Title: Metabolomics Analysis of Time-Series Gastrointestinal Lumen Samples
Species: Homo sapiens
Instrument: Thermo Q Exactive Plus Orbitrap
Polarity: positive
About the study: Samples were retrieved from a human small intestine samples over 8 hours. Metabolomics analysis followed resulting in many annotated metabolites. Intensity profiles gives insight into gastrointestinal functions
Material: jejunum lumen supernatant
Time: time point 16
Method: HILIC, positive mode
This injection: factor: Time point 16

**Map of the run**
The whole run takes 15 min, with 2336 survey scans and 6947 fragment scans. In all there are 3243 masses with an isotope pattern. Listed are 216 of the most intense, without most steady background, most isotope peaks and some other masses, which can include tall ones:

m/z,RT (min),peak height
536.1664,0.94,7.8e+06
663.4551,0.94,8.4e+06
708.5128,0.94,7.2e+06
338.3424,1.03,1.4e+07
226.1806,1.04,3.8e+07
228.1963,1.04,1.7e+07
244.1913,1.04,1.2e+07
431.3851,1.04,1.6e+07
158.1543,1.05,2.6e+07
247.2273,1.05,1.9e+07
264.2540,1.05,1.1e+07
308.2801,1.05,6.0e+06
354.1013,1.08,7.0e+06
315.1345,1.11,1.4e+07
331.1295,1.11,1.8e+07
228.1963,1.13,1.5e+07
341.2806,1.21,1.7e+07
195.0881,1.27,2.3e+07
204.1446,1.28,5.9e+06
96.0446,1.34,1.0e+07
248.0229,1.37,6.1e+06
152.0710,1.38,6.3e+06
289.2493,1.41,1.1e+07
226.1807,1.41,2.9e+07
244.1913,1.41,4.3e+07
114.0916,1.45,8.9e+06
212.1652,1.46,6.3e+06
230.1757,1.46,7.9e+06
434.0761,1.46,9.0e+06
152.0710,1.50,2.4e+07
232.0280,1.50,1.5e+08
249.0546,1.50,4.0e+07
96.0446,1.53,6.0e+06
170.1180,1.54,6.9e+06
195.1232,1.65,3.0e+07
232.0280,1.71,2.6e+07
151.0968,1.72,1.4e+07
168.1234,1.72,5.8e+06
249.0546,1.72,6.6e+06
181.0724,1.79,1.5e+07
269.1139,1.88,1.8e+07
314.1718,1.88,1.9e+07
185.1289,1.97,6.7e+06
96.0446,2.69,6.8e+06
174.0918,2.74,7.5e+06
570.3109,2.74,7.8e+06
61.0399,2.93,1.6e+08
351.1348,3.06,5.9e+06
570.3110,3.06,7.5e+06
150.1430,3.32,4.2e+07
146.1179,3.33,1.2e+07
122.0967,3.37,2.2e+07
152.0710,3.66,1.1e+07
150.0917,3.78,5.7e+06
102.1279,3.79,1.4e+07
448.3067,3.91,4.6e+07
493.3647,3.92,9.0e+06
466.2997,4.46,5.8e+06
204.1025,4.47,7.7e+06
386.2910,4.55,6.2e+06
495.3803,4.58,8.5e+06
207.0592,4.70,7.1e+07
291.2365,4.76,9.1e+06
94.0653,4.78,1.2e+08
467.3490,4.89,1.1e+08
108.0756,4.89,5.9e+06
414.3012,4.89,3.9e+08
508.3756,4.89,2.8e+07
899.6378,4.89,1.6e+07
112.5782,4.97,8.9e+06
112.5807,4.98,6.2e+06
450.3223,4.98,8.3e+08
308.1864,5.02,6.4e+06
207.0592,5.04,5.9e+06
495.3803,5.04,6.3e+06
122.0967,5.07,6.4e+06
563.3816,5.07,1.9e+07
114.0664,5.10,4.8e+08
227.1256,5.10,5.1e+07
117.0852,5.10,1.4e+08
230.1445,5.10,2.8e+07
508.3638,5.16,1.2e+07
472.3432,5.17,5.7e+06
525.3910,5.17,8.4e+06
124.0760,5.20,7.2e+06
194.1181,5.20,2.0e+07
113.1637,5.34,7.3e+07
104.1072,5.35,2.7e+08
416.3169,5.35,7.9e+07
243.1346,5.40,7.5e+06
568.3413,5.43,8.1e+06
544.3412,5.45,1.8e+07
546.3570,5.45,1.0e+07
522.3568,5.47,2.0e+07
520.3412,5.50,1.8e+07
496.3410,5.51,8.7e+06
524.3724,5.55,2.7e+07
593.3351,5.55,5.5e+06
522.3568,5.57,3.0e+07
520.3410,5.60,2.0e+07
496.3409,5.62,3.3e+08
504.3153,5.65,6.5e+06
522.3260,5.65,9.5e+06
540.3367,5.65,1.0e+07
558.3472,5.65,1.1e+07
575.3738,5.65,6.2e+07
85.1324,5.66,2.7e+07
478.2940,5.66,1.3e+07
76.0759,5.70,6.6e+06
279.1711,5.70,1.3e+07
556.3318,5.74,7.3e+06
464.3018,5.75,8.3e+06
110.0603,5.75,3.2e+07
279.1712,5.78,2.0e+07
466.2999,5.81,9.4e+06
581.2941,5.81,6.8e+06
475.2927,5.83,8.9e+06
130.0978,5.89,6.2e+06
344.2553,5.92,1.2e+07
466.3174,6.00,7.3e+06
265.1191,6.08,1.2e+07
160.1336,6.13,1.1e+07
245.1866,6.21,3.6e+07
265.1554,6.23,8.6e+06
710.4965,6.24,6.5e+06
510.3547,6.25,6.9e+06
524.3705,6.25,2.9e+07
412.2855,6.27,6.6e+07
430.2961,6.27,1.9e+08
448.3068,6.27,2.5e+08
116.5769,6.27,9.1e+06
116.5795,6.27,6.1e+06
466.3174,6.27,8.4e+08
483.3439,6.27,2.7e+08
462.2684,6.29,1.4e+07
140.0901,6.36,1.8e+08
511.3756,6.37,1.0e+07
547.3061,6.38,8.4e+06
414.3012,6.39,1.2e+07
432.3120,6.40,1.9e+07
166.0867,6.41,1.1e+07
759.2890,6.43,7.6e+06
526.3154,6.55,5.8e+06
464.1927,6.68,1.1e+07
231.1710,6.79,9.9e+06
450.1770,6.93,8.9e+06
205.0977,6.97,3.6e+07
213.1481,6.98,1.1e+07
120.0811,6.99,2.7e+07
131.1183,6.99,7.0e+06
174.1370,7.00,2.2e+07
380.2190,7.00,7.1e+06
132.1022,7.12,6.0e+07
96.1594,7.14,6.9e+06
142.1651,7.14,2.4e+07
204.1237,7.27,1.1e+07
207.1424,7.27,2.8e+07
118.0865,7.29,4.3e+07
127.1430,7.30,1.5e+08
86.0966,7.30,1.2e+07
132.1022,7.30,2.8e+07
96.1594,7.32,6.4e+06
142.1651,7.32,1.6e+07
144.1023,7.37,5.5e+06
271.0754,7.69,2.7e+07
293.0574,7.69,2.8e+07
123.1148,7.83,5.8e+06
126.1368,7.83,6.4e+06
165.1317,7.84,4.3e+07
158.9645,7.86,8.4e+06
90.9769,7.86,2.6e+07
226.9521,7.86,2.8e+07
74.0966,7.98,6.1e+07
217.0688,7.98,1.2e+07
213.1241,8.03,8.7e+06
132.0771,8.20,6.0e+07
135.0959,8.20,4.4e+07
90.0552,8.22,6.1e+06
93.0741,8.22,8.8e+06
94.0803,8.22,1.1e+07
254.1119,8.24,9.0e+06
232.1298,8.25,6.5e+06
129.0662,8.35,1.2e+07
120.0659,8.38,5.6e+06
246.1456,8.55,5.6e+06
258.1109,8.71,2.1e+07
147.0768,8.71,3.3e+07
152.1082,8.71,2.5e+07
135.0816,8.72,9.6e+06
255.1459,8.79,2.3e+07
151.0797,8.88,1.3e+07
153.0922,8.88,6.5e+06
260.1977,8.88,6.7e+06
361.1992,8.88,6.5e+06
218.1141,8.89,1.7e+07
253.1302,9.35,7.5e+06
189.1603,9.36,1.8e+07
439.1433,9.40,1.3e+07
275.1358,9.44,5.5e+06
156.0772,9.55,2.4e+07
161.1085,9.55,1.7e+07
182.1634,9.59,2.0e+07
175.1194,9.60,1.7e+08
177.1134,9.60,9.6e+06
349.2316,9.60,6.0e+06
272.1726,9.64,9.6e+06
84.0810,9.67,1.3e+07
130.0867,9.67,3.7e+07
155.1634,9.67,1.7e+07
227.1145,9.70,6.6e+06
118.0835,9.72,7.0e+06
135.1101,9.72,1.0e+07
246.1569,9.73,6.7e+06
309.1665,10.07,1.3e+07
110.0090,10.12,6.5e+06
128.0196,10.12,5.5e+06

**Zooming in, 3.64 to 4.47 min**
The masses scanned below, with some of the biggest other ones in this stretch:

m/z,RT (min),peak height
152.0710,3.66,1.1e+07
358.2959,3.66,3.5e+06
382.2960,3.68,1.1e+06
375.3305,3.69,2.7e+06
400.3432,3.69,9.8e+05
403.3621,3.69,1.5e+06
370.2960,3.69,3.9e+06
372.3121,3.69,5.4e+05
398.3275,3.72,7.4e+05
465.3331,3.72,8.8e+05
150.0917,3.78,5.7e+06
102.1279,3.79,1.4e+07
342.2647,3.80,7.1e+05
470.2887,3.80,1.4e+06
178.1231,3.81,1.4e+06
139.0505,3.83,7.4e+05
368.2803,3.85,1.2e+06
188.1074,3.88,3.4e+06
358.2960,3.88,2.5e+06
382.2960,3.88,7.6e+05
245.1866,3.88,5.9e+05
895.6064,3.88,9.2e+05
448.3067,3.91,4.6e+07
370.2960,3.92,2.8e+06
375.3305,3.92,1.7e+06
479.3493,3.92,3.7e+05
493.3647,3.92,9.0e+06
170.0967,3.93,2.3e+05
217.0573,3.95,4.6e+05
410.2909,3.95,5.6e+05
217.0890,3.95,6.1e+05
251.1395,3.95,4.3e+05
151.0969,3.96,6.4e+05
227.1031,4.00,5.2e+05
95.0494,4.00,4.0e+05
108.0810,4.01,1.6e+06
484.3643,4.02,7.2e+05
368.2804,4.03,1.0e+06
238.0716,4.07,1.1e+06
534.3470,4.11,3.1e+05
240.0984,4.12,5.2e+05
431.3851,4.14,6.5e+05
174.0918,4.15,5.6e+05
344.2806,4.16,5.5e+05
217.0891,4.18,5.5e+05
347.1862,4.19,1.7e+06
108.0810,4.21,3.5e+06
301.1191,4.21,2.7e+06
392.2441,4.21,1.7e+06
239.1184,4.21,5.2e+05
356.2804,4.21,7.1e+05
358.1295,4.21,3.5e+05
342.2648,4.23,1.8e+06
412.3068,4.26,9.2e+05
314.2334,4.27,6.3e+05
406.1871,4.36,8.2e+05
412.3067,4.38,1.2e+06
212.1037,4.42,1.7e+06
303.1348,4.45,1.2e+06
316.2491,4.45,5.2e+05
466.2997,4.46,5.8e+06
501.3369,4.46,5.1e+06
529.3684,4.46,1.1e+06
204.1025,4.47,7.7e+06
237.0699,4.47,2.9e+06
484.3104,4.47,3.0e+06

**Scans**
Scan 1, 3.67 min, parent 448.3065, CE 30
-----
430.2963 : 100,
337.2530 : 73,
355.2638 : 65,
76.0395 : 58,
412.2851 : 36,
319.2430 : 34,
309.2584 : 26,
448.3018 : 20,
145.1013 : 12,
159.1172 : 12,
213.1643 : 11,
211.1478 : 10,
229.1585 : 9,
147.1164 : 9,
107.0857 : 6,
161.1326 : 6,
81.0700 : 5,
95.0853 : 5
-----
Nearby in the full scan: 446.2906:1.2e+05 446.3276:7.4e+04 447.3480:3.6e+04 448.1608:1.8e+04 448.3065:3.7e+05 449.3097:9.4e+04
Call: Ion formula probably C26H42NO5+. This ion alone may not settle the call.
Peak assignments:
76.0395 C2H6NO2+
81.0700 C6H9+
95.0853 C7H11+
107.0857 C8H11+
145.1013 C11H13+
147.1164 C11H15+
159.1172 C12H15+
161.1326 C12H17+
211.1478 C16H19+
213.1643 C16H21+
229.1585 C16H21O+
309.2584 C23H33+
319.2430 C24H31+
337.2530 C24H33O+
355.2638 C24H35O2+
412.2851 C26H38NO3+
430.2963 C26H40NO4+
448.3018 precursor

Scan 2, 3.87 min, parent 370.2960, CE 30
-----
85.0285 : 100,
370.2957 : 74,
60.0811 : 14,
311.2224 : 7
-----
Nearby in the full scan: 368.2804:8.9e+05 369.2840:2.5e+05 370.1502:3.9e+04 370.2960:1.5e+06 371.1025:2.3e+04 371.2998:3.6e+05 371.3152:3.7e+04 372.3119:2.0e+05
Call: Likely formula C21H40NO4 ([M]+, ion C21H40NO4+). Class: Fatty Acyls.
Peak assignments:
60.0811 C3H10N+
85.0285 C4H5O2+
311.2224 C18H31O4+
370.2957 precursor

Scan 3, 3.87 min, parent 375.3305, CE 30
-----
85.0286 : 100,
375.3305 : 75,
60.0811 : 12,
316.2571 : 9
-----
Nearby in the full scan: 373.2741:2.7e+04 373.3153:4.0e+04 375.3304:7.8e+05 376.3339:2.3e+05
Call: Fragments with one fitting formula: 85.0286 C4H5O2+, 60.0811 C3H10N+.

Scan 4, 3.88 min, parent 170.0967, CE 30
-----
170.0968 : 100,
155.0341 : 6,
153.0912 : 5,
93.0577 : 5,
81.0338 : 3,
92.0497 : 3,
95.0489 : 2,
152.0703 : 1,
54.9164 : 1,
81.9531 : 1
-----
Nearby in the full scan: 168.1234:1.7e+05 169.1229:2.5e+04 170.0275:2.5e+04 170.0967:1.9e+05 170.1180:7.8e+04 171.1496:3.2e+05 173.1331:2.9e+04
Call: The ion is C12H12N+. This scan alone may not settle the call.

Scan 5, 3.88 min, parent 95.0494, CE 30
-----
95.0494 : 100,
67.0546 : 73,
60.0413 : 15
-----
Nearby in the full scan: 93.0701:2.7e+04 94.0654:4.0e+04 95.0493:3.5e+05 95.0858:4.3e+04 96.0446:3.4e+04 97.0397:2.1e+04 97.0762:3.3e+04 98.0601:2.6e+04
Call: The ion is C6H7O+. This scan alone may not settle the call.
Peak assignments:
67.0546 C5H7+
95.0494 precursor

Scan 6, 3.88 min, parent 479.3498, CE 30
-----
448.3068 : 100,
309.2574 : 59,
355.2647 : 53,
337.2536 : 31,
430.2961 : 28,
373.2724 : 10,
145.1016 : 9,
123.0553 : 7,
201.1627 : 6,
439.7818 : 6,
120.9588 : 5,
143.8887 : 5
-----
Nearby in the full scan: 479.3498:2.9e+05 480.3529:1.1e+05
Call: Ion formula probably C27H47N2O5+. Class: Steroids and steroid derivatives.
Peak assignments:
123.0553 C6H7N2O+
145.1016 C11H13+
337.2536 C24H33O+
355.2647 C24H35O2+
430.2961 C26H40NO4+
448.3068 C26H42NO5+

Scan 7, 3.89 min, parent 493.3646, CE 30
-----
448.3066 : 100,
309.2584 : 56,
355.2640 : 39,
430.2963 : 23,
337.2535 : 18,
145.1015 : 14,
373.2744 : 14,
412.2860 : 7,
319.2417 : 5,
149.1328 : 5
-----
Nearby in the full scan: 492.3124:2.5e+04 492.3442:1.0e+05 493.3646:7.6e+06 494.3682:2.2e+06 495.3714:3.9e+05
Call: Likely formula C28H45NO5 ([M+NH4]+, ion C28H49N2O5+).
Peak assignments:
145.1015 C11H13+
149.1328 C11H17+
373.2744 C24H37O3+
412.2860 C26H38NO3+
430.2963 C26H40NO4+
448.3066 C26H42NO5+

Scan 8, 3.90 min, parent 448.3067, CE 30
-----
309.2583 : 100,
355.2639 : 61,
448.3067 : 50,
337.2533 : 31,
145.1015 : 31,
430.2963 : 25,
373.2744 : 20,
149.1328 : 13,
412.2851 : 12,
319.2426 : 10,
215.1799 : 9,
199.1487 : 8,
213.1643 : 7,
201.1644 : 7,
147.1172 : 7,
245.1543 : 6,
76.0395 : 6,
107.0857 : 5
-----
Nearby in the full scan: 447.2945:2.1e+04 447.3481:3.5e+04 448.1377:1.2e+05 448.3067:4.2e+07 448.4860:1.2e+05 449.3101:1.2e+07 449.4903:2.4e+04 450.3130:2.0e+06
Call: The ion is C26H42NO5+. Class: Steroids and steroid derivatives.
Peak assignments:
76.0395 C2H6NO2+
107.0857 C8H11+
145.1015 C11H13+
147.1172 C11H15+
149.1328 C11H17+
199.1487 C15H19+
201.1644 C15H21+
213.1643 C16H21+
215.1799 C16H23+
245.1543 C16H21O2+
309.2583 C23H33+
319.2426 C24H31+
337.2533 C24H33O+
355.2639 C24H35O2+
373.2744 C24H37O3+
412.2851 C26H38NO3+
430.2963 C26H40NO4+
448.3067 precursor

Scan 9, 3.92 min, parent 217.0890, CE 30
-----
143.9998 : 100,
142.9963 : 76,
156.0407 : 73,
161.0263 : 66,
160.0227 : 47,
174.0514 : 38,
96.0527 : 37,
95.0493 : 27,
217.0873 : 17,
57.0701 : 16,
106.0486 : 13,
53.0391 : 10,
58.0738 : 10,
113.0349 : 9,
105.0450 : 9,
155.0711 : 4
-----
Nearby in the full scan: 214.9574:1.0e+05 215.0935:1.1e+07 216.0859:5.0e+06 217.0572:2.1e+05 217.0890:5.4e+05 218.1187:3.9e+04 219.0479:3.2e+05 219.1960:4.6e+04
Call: Probably not a sample metabolite as such: magnesium adduct ion, MgC4H16N3O4Na+.

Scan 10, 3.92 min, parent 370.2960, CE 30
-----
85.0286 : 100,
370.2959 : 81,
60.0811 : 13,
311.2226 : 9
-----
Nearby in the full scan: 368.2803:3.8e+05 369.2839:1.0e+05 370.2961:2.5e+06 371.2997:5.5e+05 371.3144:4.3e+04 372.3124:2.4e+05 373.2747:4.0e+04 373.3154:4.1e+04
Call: Likely formula C21H40NO4 ([M]+, ion C21H40NO4+). Class: Fatty Acyls.
Peak assignments:
60.0811 C3H10N+
85.0286 C4H5O2+
311.2226 C18H31O4+
370.2959 precursor

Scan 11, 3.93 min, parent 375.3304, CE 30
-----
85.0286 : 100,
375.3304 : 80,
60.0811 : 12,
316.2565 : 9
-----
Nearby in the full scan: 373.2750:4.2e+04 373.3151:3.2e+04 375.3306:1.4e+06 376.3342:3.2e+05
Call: Fragments with one fitting formula: 85.0286 C4H5O2+, 60.0811 C3H10N+.

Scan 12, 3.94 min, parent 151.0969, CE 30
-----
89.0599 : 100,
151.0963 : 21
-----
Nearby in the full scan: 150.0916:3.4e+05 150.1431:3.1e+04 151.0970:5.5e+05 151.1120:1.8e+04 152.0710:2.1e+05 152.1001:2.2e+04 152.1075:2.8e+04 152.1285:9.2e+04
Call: [M+H]+ of C6H14O4; best candidate, uncertain: Triethylene glycol, OCCOCCOCCO. Class: Organooxygen compounds.
Peak assignments:
89.0599 C4H9O2+
151.0963 precursor
Chance of each structure for C6H14O4 [M+H]+:
52% Triethylene glycol, OCCOCCOCCO
48% none of these

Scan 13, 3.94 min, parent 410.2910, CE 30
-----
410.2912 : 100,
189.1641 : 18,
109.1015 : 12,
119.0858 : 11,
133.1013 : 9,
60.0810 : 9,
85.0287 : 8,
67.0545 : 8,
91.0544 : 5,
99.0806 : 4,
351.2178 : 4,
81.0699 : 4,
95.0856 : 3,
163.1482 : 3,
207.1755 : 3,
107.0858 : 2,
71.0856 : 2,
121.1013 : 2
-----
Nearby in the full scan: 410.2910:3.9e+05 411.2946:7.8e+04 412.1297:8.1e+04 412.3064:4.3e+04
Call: [M+H]+ of CAR 16:3;O, C23H39NO5 (rule-based lipid annotation). Only the carbons, unsaturation and extra oxygens of the chain are known.
Peak assignments:
60.0810 C3H10N+
67.0545 C5H7+
71.0856 C5H11+
81.0699 C6H9+
85.0287 C4H5O2+
91.0544 C7H7+
95.0856 C7H11+
99.0806 C6H11O+
107.0858 C8H11+
109.1015 C8H13+
119.0858 C9H11+
121.1013 C9H13+
133.1013 C10H13+
163.1482 C12H19+
189.1641 C14H21+
207.1755 C14H23O+
351.2178 C20H31O5+
410.2912 precursor

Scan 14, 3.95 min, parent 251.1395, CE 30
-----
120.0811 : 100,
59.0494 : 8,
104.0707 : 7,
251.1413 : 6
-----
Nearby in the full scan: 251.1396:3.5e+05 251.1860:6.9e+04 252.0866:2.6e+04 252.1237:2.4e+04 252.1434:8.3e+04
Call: The ion is C13H19N2O3+.
Peak assignments:
59.0494 C3H7O+
104.0707 C4H10NO2+
120.0811 C8H10N+
251.1413 precursor
Chance of each structure for C13H18N2O3 [M+H]+:
19% COC(=O)C(C)NC(=O)C(N)Cc1ccccc1
81% none of these

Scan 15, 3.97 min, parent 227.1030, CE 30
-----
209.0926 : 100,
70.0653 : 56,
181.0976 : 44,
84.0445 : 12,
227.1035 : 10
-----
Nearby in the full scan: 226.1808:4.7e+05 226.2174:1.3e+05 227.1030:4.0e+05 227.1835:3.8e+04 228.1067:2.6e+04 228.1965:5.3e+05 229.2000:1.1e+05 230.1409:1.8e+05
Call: Likely formula C10H14N2O4 ([M+H]+, ion C10H15N2O4+). Class: Carboxylic acids and derivatives.
Peak assignments:
70.0653 C4H8N+
84.0445 C4H6NO+
181.0976 C9H13N2O2+
209.0926 C10H13N2O3+
227.1035 precursor
Chance of each structure for C10H14N2O4 [M+H]+:
57% Cyclo(Pro-Glu), O=C(O)CCC1NC(=O)C2CCCN2C1=O
4% PyroGlu-Pro, O=C1CCC(C(=O)N2CCCC2C(=O)O)N1
3% O=C(O)C1CCC(=O)N1C(=O)C1CCCN1
36% none of these

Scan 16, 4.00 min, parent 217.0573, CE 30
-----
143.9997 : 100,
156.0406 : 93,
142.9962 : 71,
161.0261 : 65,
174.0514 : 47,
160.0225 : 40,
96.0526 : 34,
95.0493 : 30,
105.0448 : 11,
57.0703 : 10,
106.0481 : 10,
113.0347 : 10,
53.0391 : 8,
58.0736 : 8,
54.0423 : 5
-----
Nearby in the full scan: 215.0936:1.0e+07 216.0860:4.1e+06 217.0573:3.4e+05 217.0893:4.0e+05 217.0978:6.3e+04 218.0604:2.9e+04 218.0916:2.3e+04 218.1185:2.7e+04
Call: Neutral losses: HNCO to 174.0514. Fragments with one fitting formula: 113.0347 C4H5N2O2+, 105.0448 C6H5N2+, 95.0493 C6H7O+, 53.0391 C4H5+. The spectrum may be mixed.

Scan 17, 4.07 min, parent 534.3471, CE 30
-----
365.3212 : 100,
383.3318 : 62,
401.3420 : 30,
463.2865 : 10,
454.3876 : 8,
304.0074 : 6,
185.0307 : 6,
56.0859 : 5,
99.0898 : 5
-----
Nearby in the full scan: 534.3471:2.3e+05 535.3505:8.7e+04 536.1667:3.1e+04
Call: The ion is C27H52NO7S+. This scan alone may not settle the call.

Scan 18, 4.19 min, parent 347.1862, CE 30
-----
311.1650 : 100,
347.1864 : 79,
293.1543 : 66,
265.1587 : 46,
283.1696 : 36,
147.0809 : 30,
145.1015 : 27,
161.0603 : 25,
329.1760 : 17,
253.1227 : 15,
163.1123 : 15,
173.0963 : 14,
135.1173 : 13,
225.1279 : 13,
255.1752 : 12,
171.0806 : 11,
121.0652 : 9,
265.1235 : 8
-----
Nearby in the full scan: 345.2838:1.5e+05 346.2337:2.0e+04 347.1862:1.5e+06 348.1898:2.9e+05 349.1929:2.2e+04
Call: The ion is C20H27O5+.
Peak assignments:
121.0652 C8H9O+
135.1173 C10H15+
145.1015 C11H13+
147.0809 C10H11O+
161.0603 C10H9O2+
163.1123 C11H15O+
171.0806 C12H11O+
173.0963 C12H13O+
225.1279 C16H17O+
253.1227 C17H17O2+
255.1752 C18H23O+
265.1235 C18H17O2+
265.1587 C19H21O+
283.1696 C19H23O2+
293.1543 C20H21O2+
311.1650 C20H23O3+
329.1760 C20H25O4+
347.1864 precursor

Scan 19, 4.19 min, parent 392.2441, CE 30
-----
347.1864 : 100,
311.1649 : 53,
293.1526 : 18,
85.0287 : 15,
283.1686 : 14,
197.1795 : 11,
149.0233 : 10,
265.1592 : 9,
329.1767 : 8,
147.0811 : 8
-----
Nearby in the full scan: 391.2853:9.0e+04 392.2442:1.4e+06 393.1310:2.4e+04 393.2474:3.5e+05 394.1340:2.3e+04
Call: Likely formula C22H30O5 ([M+NH4]+, ion C22H34NO5+).
Peak assignments:
85.0287 C4H5O2+
147.0811 C10H11O+
149.0233 C8H5O3+
265.1592 C19H21O+
311.1649 C20H23O3+
347.1864 C20H27O5+

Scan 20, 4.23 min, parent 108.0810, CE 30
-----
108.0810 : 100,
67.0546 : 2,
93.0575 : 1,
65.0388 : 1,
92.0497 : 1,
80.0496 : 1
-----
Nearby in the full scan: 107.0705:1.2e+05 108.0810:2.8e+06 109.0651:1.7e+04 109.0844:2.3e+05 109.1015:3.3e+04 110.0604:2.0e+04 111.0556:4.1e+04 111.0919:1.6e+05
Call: The ion is C7H10N+. Class: Pyridines and derivatives.
Peak assignments:
65.0388 C5H5+
67.0546 C5H7+
80.0496 C5H6N+
92.0497 C6H6N+
93.0575 C6H7N+•
108.0810 precursor

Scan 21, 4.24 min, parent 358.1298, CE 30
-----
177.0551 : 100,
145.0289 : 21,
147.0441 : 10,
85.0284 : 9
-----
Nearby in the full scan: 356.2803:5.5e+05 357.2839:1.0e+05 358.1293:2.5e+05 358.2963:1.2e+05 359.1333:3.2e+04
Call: Ion formula probably C19H20NO6+.
Peak assignments:
85.0284 C4H5O2+
145.0289 C9H5O2+
147.0441 C9H7O2+
177.0551 C10H9O3+

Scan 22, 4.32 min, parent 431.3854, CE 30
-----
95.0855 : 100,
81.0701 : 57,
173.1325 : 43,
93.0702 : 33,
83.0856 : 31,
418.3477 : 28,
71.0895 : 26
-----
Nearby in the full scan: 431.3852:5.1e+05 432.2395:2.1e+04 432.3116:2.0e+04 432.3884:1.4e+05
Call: Ion formula probably C24H51N2O4+. This scan alone may not settle the call.
Peak assignments:
81.0701 C6H9+
83.0856 C6H11+
93.0702 C7H9+
95.0855 C7H11+
173.1325 C13H17+

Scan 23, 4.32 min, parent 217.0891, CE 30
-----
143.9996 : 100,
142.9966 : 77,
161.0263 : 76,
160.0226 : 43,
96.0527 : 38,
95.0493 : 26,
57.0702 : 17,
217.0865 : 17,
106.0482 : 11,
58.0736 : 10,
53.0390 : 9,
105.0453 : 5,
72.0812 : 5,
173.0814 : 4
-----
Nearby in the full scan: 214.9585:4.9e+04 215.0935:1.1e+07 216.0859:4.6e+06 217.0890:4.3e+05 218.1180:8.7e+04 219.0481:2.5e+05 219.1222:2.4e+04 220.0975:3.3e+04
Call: Probably not a sample metabolite as such: magnesium adduct ion, MgC4H16N3O4Na+.

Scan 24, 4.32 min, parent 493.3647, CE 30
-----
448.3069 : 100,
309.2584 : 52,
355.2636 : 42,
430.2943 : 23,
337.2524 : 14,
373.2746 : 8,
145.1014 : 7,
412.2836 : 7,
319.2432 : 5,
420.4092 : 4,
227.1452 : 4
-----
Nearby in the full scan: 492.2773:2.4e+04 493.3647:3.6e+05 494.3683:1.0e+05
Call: Neutral losses: C2H7N to 448.3069. Fragments with one fitting formula: 145.1014 C11H13+.

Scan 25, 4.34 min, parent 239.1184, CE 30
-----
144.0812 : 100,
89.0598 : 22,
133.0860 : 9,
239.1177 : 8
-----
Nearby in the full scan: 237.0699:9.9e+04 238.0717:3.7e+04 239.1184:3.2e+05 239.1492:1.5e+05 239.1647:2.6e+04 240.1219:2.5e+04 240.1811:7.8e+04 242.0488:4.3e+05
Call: Ion formula probably C15H15N2O+.
Peak assignments:
144.0812 C10H10N+
239.1177 precursor
Chance of each structure for C15H14N2O [M+H]+:
11% O=c1ccccn1CCc1c[nH]c2ccccc12 (in silico)
5% 1-[2-(1H-indol-3-yl)ethyl]pyrrole-2-carbaldehyde, O=Cc1cccn1CCc1c[nH]c2ccccc12
84% none of these

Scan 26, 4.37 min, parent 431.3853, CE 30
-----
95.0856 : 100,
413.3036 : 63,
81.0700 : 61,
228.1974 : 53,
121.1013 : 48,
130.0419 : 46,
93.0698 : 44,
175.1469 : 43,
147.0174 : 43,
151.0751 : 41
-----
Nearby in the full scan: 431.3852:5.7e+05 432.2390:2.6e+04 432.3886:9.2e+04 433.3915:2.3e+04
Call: Ion formula probably C24H51N2O4+. This scan alone may not settle the call.
Peak assignments:
81.0700 C6H9+
93.0698 C7H9+
95.0856 C7H11+
121.1013 C9H13+
151.0751 C9H11O2+

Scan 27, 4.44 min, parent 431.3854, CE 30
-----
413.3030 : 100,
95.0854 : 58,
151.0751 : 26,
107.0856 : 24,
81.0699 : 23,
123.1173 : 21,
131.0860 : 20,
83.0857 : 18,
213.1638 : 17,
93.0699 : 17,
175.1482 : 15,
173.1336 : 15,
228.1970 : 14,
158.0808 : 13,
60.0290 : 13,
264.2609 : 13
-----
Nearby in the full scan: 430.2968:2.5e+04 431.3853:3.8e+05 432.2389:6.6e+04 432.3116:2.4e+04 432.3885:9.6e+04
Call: Ion formula probably C24H51N2O4+. This scan alone may not settle the call.
Peak assignments:
81.0699 C6H9+
83.0857 C6H11+
93.0699 C7H9+
95.0854 C7H11+
107.0856 C8H11+
123.1173 C9H15+
131.0860 C10H11+
151.0751 C9H11O2+
158.0808 C7H12NO3+
173.1336 C13H17+
175.1482 C13H19+
213.1638 C16H21+
228.1970 C13H26NO2+

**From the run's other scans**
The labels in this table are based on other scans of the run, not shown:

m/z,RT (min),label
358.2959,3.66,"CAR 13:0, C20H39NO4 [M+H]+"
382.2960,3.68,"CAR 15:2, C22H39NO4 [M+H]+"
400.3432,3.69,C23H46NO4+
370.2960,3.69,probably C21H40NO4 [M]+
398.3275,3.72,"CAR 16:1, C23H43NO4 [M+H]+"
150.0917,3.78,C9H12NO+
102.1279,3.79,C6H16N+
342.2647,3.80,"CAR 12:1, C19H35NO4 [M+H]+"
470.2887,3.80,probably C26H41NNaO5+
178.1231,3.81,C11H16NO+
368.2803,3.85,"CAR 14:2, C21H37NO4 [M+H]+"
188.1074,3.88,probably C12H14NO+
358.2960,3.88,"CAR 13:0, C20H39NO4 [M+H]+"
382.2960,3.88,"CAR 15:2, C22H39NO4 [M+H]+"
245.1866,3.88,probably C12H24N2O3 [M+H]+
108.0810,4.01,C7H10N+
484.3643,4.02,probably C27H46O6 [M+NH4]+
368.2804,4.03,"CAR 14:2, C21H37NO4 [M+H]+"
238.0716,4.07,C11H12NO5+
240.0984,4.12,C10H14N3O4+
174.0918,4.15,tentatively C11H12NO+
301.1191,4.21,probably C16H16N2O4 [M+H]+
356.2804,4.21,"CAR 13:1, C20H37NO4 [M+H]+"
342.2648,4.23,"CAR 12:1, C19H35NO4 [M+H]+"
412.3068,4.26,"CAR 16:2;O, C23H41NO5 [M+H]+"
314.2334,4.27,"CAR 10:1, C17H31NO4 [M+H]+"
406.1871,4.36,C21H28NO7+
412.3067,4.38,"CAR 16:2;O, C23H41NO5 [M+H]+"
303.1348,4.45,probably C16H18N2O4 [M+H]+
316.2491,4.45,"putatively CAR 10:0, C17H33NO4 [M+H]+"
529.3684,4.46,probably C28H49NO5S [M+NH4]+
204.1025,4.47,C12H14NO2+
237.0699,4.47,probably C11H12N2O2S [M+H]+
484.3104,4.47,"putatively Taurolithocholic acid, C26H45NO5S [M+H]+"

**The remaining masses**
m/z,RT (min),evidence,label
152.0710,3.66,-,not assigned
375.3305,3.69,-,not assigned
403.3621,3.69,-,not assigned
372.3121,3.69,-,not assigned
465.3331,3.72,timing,probably [M+NH4]+ of the molecule that gives 470.2887 (C26H41NO5)
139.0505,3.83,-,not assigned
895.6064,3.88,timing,probably [2M+H]+ of the molecule that gives 470.2887 (C26H41NO5)
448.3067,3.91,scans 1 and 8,tentatively C26H42NO5+
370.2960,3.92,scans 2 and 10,probably C21H40NO4 [M]+
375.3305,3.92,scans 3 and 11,not assigned
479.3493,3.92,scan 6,tentatively C27H47N2O5+
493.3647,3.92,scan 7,probably C28H45NO5 [M+NH4]+
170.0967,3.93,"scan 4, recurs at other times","probably C12H12N+ (perhaps background, or a peak's tail)"
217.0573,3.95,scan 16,not assigned
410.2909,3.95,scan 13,"CAR 16:3;O, C23H39NO5 [M+H]+"
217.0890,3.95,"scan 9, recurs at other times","probably a magnesium adduct ion (perhaps background, or a peak's tail)"
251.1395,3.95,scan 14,C13H19N2O3+
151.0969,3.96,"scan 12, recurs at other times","tentatively Triethylene glycol, C6H14O4 [M+H]+, usually a lab contaminant (perhaps background, or a peak's tail)"
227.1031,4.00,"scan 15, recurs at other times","probably C10H14N2O4 [M+H]+ (perhaps background, or a peak's tail)"
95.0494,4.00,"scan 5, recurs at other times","probably C6H7O+ (perhaps background, or a peak's tail)"
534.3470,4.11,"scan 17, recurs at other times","probably C27H52NO7S+ (perhaps background, or a peak's tail)"
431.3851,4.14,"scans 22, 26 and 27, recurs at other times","tentatively C24H51N2O4+ (perhaps background, or a peak's tail)"
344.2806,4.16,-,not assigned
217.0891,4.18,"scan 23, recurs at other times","probably a magnesium adduct ion (perhaps background, or a peak's tail)"
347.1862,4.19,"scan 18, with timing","C20H27O5+, probably an in-source fragment of the molecule that gives 392.2441 (C22H30O5)"
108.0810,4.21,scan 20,C7H10N+
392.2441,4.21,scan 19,probably C22H30O5 [M+NH4]+
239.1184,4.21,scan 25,tentatively C15H15N2O+
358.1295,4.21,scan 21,tentatively C19H20NO6+
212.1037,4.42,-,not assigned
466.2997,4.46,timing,probably [M+H-H2O]+ of the molecule that gives 484.3104 (putatively Taurolithocholic acid)
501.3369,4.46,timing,probably [M+NH4]+ of the molecule that gives 484.3104 (putatively Taurolithocholic acid)

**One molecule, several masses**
- At 3.80 min, 3 masses probably come from one molecule, C26H41NO5: 470.2887 [M+Na]+, 465.3331 [M+NH4]+ and 895.6064 [2M+H]+.
- At 4.21 min, 2 masses probably come from one molecule, C22H30O5: 392.2441 [M+NH4]+ and 347.1862 fragment.
- At 4.47 min, 3 masses probably come from one molecule, putatively Taurolithocholic acid (C26H45NO5S): 484.3104 [M+H]+, 501.3369 [M+NH4]+ and 466.2997 [M+H-H2O]+.